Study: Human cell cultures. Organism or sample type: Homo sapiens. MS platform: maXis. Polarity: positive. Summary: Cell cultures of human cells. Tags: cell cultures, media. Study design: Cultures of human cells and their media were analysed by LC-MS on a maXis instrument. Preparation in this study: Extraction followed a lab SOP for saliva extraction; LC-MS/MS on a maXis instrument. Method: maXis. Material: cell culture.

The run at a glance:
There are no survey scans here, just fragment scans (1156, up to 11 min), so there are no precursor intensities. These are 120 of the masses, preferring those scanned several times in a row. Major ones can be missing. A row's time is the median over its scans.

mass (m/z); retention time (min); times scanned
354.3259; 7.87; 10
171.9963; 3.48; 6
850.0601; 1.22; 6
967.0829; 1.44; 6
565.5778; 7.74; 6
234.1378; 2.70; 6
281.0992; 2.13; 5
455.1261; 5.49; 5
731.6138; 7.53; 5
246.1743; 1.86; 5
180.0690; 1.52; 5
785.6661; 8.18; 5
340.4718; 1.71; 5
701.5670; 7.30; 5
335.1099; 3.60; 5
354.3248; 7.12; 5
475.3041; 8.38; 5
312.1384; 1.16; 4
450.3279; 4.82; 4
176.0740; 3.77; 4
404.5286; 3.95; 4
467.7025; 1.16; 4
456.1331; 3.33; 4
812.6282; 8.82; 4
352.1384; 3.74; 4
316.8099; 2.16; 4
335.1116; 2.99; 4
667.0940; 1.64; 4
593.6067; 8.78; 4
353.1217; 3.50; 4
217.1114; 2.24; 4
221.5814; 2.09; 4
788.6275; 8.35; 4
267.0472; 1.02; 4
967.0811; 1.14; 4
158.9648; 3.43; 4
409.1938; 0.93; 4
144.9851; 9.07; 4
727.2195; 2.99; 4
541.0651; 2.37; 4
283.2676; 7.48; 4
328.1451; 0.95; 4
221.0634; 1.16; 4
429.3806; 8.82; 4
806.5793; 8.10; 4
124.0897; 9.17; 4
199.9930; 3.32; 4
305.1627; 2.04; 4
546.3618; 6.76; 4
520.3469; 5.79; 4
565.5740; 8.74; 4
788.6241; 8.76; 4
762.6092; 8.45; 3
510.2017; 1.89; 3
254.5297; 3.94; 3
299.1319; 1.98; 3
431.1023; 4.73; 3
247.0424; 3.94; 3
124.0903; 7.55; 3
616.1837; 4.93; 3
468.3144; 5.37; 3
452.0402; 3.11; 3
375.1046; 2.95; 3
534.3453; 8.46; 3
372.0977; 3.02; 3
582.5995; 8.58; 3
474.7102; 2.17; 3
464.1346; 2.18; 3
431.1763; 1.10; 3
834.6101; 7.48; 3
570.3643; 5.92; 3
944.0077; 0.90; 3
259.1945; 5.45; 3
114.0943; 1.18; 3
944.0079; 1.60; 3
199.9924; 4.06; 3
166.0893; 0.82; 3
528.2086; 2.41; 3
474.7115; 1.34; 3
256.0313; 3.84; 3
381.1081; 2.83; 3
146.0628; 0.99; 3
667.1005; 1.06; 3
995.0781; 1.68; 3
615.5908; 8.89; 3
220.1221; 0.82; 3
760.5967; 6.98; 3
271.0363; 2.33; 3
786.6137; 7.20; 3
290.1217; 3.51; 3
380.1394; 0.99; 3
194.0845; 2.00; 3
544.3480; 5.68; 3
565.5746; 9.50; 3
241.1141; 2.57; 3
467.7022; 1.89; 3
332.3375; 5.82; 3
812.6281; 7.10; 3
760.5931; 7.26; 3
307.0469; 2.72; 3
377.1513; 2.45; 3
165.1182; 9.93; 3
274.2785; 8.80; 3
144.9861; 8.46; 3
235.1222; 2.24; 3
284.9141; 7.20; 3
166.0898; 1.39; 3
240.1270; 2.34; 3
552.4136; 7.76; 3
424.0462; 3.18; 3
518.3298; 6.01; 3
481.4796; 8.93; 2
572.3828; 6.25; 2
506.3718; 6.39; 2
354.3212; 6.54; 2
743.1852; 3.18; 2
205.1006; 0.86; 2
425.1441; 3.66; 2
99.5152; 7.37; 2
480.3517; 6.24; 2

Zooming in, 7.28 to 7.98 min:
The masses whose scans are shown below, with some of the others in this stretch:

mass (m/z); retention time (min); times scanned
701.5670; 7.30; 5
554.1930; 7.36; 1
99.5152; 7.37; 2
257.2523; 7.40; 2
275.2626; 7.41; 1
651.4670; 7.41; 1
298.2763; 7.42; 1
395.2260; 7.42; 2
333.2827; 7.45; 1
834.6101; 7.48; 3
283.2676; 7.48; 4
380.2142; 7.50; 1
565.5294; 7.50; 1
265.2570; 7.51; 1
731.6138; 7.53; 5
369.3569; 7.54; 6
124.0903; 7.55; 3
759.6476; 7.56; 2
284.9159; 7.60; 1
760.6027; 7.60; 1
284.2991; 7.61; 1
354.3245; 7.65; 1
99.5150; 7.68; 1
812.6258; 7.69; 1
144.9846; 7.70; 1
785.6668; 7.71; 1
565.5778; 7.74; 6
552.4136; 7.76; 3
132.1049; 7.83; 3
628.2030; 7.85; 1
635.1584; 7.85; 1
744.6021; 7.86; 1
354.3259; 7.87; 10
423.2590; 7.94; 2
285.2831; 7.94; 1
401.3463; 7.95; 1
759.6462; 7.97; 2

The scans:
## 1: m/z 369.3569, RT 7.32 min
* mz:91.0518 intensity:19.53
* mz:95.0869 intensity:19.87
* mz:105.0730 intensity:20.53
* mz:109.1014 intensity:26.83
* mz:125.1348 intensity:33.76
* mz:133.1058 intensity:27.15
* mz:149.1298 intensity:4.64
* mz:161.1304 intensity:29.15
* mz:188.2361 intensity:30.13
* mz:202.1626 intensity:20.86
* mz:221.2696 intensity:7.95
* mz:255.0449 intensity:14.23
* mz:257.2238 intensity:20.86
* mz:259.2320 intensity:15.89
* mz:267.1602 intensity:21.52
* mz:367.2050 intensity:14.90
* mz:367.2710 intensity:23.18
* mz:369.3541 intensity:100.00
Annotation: Ion formula probably C27H45+. May be an in-source fragment.

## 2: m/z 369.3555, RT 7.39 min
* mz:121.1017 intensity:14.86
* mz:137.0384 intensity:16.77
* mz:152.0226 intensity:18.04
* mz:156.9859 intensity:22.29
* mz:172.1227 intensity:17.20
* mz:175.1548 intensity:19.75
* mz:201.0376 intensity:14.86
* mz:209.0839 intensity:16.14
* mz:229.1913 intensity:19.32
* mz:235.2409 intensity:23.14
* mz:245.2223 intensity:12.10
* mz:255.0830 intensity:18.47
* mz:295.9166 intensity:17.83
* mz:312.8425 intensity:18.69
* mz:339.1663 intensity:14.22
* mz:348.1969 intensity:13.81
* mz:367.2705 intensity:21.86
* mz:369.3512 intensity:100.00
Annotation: Ion formula probably C27H45+. A better scan would help confirm this. Much of the strong signal is not assigned to this ion.

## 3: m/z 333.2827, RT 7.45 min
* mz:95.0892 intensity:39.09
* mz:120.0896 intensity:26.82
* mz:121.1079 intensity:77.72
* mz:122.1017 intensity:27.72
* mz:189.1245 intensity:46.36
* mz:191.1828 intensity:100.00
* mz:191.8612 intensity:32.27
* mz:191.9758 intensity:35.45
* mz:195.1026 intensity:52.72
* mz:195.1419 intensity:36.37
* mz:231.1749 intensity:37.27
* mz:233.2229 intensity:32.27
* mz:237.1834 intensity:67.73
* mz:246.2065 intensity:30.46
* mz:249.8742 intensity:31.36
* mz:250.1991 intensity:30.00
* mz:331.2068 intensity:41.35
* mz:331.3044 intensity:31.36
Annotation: Ion formula probably C22H37O2+. A better scan would help confirm this. Much of the strong signal is not assigned to this ion.

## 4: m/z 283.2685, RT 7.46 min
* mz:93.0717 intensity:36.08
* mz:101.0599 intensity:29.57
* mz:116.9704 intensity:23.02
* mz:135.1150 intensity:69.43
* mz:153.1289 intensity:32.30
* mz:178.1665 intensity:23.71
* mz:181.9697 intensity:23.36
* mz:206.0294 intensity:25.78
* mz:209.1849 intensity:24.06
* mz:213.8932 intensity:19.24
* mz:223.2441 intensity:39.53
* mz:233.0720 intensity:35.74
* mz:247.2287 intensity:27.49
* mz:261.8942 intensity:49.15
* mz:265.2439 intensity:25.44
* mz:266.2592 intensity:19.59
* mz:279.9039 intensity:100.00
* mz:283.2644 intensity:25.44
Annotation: Ion formula probably C18H35O2+. A better scan would help confirm this. Much of the strong signal is not assigned to this ion.

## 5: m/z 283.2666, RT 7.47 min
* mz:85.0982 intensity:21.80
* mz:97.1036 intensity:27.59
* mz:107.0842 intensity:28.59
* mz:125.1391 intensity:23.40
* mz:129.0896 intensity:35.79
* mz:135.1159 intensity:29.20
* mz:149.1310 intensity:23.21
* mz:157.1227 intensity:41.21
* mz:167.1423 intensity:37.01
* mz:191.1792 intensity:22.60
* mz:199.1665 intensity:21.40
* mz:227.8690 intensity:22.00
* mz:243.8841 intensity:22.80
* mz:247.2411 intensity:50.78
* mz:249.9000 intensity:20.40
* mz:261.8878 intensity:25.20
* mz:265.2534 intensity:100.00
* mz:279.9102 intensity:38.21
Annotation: Precursor loses H2O to 265.2534. Formula candidates: C18H35O2+, score 0.70. The first would be C18H34O2 as [M+H]+. If C18H35O2+: fragments: 265.2534 C18H33O+, 247.2411 C18H31+, 167.1423 C11H19O+, 157.1227 C9H17O2+, 135.1159 C10H15+, 107.0842 C8H11+. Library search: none.

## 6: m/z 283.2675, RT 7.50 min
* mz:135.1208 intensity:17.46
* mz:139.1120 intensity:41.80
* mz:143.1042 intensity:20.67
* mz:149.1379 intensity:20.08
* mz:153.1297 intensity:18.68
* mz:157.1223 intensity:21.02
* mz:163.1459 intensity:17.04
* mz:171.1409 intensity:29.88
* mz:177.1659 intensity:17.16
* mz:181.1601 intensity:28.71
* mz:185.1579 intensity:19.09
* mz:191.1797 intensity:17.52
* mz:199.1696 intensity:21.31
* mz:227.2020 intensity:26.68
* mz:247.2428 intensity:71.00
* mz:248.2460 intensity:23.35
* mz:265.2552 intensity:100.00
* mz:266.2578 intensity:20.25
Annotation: C18H35O2+; most likely C18H34O2 as [M+H]+. No structure assigned. Estimated probability 0.81.
Peak formulas, by exact mass:
- 139.1120 C9H15O+
- 153.1297 C10H17O+
- 157.1223 C9H17O2+
- 181.1601 C12H21O+
- 199.1696 C12H23O2+
- 227.2020 C14H27O2+
- 247.2428 C18H31+
- 265.2552 C18H33O+

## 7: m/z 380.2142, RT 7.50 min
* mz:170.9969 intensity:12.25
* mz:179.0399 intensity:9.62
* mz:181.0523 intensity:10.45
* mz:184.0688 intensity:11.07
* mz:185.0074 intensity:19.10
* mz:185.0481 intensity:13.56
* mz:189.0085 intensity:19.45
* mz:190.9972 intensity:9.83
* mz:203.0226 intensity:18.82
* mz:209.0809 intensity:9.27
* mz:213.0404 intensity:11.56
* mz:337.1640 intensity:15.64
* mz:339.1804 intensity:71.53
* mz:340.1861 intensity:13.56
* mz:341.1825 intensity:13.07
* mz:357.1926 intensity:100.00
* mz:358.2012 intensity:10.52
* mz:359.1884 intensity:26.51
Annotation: Reads as metal adduct ion. Estimated probability 0.67.

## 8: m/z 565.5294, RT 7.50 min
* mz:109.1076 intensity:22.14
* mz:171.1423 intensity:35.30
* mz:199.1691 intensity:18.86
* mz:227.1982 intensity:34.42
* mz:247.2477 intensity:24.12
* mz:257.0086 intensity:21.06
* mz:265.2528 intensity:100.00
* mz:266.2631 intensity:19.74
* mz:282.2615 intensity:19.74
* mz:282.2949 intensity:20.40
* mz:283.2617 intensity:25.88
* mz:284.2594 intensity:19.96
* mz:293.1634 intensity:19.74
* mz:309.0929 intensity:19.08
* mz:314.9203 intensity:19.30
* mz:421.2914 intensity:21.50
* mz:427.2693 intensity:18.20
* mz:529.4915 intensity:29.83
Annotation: Elutes with scan 6, and the two masses fit one molecule, C18H34O2, as [M+H]+ there and [2M+H]+ here. The ion is then C36H69O4+.

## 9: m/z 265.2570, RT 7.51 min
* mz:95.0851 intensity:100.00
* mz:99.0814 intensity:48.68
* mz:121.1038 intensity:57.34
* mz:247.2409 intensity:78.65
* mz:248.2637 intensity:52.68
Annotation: Comes out with scan 6, and the two masses fit one molecule, C18H34O2, as [M+H]+ there and [M+H-H2O]+ here. The ion is then C18H33O+.
Peak formulas, by exact mass:
- 95.0851 C7H11+
- 99.0814 C6H11O+
- 247.2409 C18H31+

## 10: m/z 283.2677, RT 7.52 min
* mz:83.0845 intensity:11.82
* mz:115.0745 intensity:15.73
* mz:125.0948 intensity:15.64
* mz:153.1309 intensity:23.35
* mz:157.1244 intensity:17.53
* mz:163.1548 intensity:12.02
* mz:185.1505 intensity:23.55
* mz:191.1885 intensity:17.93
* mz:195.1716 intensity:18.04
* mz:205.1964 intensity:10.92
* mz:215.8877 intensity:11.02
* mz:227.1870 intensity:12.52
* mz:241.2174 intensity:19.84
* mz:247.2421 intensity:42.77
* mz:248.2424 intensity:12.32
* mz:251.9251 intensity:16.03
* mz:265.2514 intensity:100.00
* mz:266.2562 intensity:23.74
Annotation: Ion formula probably C18H35O2+. Estimated probability 0.86.
Peak formulas, by exact mass:
- 83.0845 C6H11+
- 115.0745 C6H11O2+
- 125.0948 C8H13O+
- 157.1244 C9H17O2+
- 205.1964 C15H25+
- 241.2174 C15H29O2+
- 247.2421 C18H31+
- 265.2514 C18H33O+

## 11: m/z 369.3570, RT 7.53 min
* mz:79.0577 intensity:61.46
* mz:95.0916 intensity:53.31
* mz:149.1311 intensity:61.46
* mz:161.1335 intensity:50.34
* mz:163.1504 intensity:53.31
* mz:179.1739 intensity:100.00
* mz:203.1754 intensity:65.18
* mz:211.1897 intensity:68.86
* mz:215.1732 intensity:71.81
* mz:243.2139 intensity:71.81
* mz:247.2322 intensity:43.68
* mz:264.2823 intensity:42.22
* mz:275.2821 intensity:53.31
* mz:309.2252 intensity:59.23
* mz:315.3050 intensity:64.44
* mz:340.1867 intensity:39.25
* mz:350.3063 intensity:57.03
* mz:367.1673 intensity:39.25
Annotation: Ion formula probably C27H45+. A better scan would help confirm this.

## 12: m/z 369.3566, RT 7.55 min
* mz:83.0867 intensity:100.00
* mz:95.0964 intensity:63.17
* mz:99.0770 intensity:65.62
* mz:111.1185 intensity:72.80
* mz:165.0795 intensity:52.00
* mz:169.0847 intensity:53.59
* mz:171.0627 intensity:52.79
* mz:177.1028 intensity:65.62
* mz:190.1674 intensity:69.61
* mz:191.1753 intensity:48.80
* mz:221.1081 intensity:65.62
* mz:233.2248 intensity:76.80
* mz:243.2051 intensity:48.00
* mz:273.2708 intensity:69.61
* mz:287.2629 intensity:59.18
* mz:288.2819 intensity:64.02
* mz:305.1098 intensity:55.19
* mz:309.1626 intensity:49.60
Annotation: Composition C27H45+; not identified further. A better scan would help confirm this. Much of the strong signal is not assigned to this ion.

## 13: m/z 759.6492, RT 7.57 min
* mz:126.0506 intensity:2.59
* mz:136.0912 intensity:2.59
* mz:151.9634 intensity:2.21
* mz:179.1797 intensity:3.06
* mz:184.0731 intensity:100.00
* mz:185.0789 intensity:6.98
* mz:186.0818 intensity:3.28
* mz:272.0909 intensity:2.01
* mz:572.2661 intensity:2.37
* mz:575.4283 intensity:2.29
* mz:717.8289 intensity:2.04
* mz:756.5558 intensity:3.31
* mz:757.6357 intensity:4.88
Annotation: C43H88N2O6P+; most likely C43H87N2O6P as [M+H]+. No structure assigned. A better scan would help confirm this. Estimated probability 0.92.
Peak formulas, by exact mass:
- 184.0731 C5H15NO4P+

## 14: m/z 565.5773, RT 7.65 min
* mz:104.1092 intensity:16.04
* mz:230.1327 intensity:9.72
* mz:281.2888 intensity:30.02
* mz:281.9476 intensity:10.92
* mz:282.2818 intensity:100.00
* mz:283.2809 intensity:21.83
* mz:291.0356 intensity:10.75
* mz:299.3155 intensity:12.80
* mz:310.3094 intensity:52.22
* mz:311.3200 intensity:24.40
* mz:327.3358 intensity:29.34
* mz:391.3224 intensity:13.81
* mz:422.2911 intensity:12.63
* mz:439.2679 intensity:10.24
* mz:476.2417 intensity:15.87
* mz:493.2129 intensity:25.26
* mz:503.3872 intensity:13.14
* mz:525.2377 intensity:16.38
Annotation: [M+H]+ of C36H72N2O2; a weak lead is N-[2-(hexadecanoylamino)ethyl]octadecanamide, CCCCCCCCCCCCCCCCCC(=O)NCCNC(=O)CCCCCCCCCCCCCCC or something close to it. A better scan would help confirm this. Estimated probability 0.59.
Peak formulas, by exact mass:
- 104.1092 C5H14NO+
- 282.2818 C18H36NO+
- 310.3094 C20H40NO+
- 327.3358 C20H43N2O+

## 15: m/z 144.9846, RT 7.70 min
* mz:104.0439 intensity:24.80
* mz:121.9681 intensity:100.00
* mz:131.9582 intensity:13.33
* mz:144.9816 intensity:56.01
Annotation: Reads as chromium adduct ion (CrC2H7NO3+). A better scan would help confirm this. Estimated probability 0.84.

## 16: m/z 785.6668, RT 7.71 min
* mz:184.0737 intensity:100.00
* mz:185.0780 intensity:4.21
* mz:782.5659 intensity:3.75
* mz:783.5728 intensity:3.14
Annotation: Probably SM 40:2;O2, C45H89N2O6P, as [M+H]+. Estimated probability 0.89.
Peak formulas, by exact mass:
- 184.0737 C5H15NO4P+

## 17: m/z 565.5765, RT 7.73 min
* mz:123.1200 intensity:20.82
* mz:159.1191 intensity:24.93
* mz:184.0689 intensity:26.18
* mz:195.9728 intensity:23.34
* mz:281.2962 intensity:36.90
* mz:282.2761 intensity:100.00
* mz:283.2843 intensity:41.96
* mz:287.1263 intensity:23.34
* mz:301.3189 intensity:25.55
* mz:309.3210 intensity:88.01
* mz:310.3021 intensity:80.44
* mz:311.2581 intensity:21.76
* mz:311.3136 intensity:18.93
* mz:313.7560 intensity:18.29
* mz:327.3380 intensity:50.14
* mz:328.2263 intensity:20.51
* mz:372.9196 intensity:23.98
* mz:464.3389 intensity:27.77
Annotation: Composition C36H73N2O2+; not identified further. A better scan would help confirm this.

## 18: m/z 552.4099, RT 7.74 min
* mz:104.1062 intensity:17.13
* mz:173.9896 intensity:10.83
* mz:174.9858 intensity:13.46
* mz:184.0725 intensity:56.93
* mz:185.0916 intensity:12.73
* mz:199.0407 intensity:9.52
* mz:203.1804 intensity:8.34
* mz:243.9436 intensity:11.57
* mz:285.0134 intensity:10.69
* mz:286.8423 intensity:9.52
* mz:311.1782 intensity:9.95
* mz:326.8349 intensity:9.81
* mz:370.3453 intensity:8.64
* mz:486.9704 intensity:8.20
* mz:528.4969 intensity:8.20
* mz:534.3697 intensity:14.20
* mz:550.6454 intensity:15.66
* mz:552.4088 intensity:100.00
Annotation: Composition C28H59NO7P+; not identified further. A better scan would help confirm this.

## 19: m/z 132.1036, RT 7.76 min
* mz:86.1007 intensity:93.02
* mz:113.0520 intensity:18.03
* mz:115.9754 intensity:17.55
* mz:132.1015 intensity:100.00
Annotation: Ion formula probably C6H14NO2+.

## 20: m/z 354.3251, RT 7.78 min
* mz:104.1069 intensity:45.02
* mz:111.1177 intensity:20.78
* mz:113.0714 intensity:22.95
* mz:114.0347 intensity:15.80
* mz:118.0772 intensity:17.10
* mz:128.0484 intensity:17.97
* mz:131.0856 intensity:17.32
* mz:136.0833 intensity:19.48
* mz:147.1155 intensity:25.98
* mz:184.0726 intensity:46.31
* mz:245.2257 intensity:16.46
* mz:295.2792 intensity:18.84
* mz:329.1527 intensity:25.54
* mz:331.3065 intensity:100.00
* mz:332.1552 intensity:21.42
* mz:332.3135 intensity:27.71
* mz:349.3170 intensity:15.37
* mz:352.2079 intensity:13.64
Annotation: Fragments with one fitting formula: 111.1177 C8H15+, 104.1069 C5H14NO+. Commonly read as 104.1069 (choline), though other structures fit. Formula: undetermined. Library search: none.

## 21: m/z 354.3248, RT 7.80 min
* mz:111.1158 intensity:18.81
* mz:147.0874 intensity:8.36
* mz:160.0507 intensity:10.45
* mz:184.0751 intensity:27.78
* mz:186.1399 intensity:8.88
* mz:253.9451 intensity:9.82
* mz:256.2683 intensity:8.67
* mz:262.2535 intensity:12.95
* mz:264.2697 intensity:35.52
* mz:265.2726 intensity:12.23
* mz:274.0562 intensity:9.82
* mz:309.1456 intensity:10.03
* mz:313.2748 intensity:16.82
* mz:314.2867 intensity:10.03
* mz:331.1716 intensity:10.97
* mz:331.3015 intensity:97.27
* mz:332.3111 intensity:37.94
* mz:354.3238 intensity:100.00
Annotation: Fragments with one fitting formula: 111.1158 C8H15+. Formula: undetermined. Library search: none.

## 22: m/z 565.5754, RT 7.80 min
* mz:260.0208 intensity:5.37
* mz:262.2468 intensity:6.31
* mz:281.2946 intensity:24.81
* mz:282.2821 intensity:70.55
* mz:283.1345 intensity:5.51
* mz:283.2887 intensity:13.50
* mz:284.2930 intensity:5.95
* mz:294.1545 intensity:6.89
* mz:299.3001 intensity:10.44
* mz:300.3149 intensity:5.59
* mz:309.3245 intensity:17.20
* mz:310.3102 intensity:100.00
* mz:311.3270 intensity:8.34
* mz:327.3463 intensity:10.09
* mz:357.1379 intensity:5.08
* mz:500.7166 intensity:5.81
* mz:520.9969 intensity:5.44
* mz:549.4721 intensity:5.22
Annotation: [M+H]+ of C36H72N2O2; a weak lead is N-[2-(hexadecanoylamino)ethyl]octadecanamide, CCCCCCCCCCCCCCCCCC(=O)NCCNC(=O)CCCCCCCCCCCCCCC or something close to it. Estimated probability 0.52.
Peak formulas, by exact mass:
- 281.2946 C18H37N2+
- 282.2821 C18H36NO+
- 309.3245 C20H41N2+
- 310.3102 C20H40NO+
Possible structures for C36H72N2O2 [M+H]+ (probability):
- N-[2-(hexadecanoylamino)ethyl]octadecanamide, CCCCCCCCCCCCCCCCCC(=O)NCCNC(=O)CCCCCCCCCCCCCCC 43%
- not listed 57%

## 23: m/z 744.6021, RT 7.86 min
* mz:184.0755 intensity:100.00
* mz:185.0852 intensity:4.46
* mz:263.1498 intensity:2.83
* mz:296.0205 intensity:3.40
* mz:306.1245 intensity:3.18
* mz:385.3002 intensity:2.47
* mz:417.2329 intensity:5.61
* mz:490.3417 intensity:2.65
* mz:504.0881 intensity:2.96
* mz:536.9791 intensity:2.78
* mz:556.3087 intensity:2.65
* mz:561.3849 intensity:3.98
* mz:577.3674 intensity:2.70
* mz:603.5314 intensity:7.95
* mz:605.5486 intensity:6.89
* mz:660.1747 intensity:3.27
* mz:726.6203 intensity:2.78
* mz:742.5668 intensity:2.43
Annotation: Formula candidates: C42H82NO9+, score 0.31; C42H83NO7P+, score 0.08. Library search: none.

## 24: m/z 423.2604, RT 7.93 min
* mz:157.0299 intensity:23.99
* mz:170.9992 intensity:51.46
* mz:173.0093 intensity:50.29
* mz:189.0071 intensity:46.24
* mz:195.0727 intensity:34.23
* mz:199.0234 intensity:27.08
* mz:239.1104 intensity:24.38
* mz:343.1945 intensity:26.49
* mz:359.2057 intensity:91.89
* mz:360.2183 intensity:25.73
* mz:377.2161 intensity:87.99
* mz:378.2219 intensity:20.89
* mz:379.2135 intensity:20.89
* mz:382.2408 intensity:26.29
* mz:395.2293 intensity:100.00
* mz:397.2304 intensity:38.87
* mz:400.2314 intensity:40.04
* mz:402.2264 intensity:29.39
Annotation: Precursor loses C2H4 to 395.2293, C2H6O to 377.2161. Formula: undetermined. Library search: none.

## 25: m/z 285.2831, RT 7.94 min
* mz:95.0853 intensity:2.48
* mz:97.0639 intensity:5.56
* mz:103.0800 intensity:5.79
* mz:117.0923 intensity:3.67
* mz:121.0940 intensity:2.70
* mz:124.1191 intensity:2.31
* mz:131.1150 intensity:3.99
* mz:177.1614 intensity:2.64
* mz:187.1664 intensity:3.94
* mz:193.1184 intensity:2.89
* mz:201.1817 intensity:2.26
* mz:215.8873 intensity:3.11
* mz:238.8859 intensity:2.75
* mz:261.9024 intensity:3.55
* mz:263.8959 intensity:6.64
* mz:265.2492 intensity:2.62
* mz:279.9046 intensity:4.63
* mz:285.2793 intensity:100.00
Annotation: Formula: undetermined. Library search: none.

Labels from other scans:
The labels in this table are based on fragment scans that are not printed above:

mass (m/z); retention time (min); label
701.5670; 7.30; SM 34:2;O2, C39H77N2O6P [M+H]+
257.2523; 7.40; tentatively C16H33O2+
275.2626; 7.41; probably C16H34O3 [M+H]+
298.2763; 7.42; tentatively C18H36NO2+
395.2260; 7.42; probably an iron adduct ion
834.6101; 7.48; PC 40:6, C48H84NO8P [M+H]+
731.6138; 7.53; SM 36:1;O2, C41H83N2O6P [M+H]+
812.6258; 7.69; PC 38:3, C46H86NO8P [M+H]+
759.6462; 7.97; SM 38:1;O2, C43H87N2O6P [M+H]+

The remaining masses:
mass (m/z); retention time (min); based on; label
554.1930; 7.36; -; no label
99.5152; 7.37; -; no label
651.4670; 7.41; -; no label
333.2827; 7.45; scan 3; tentatively C22H37O2+ (the spectrum may be mixed)
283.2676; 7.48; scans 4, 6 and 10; probably C18H34O2 [M+H]+
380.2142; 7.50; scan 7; probably a metal adduct ion
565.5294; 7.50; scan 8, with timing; probably [2M+H]+ of the molecule that gives 283.2676 (C18H34O2)
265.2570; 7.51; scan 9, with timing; probably [M+H-H2O]+ of the molecule that gives 283.2676 (C18H34O2)
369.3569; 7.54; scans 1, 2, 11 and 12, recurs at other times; tentatively C27H45+ (perhaps background, or a peak's tail)
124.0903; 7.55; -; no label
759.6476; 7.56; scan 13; probably C43H87N2O6P [M+H]+
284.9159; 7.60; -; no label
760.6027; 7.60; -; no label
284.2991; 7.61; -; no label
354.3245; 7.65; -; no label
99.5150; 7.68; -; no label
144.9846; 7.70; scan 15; probably a chromium adduct ion
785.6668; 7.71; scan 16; likely SM 40:2;O2, C45H89N2O6P [M+H]+
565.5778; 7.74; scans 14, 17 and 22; tentatively N-[2-(hexadecanoylamino)ethyl]octadecanamide or an isomer, C36H72N2O2 [M+H]+, usually a lab contaminant
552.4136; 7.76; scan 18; probably C28H59NO7P+
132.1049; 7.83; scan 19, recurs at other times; tentatively C6H14NO2+ (perhaps background, or a peak's tail)
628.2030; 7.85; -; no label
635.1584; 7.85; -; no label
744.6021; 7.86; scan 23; no label
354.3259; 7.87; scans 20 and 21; no label
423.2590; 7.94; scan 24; no label
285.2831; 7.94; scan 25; no label
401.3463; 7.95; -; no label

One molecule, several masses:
- At 7.48 min, 3 masses probably come from one molecule, C18H34O2: 283.2676 [M+H]+, 265.2570 [M+H-H2O]+ and 565.5294 [2M+H]+.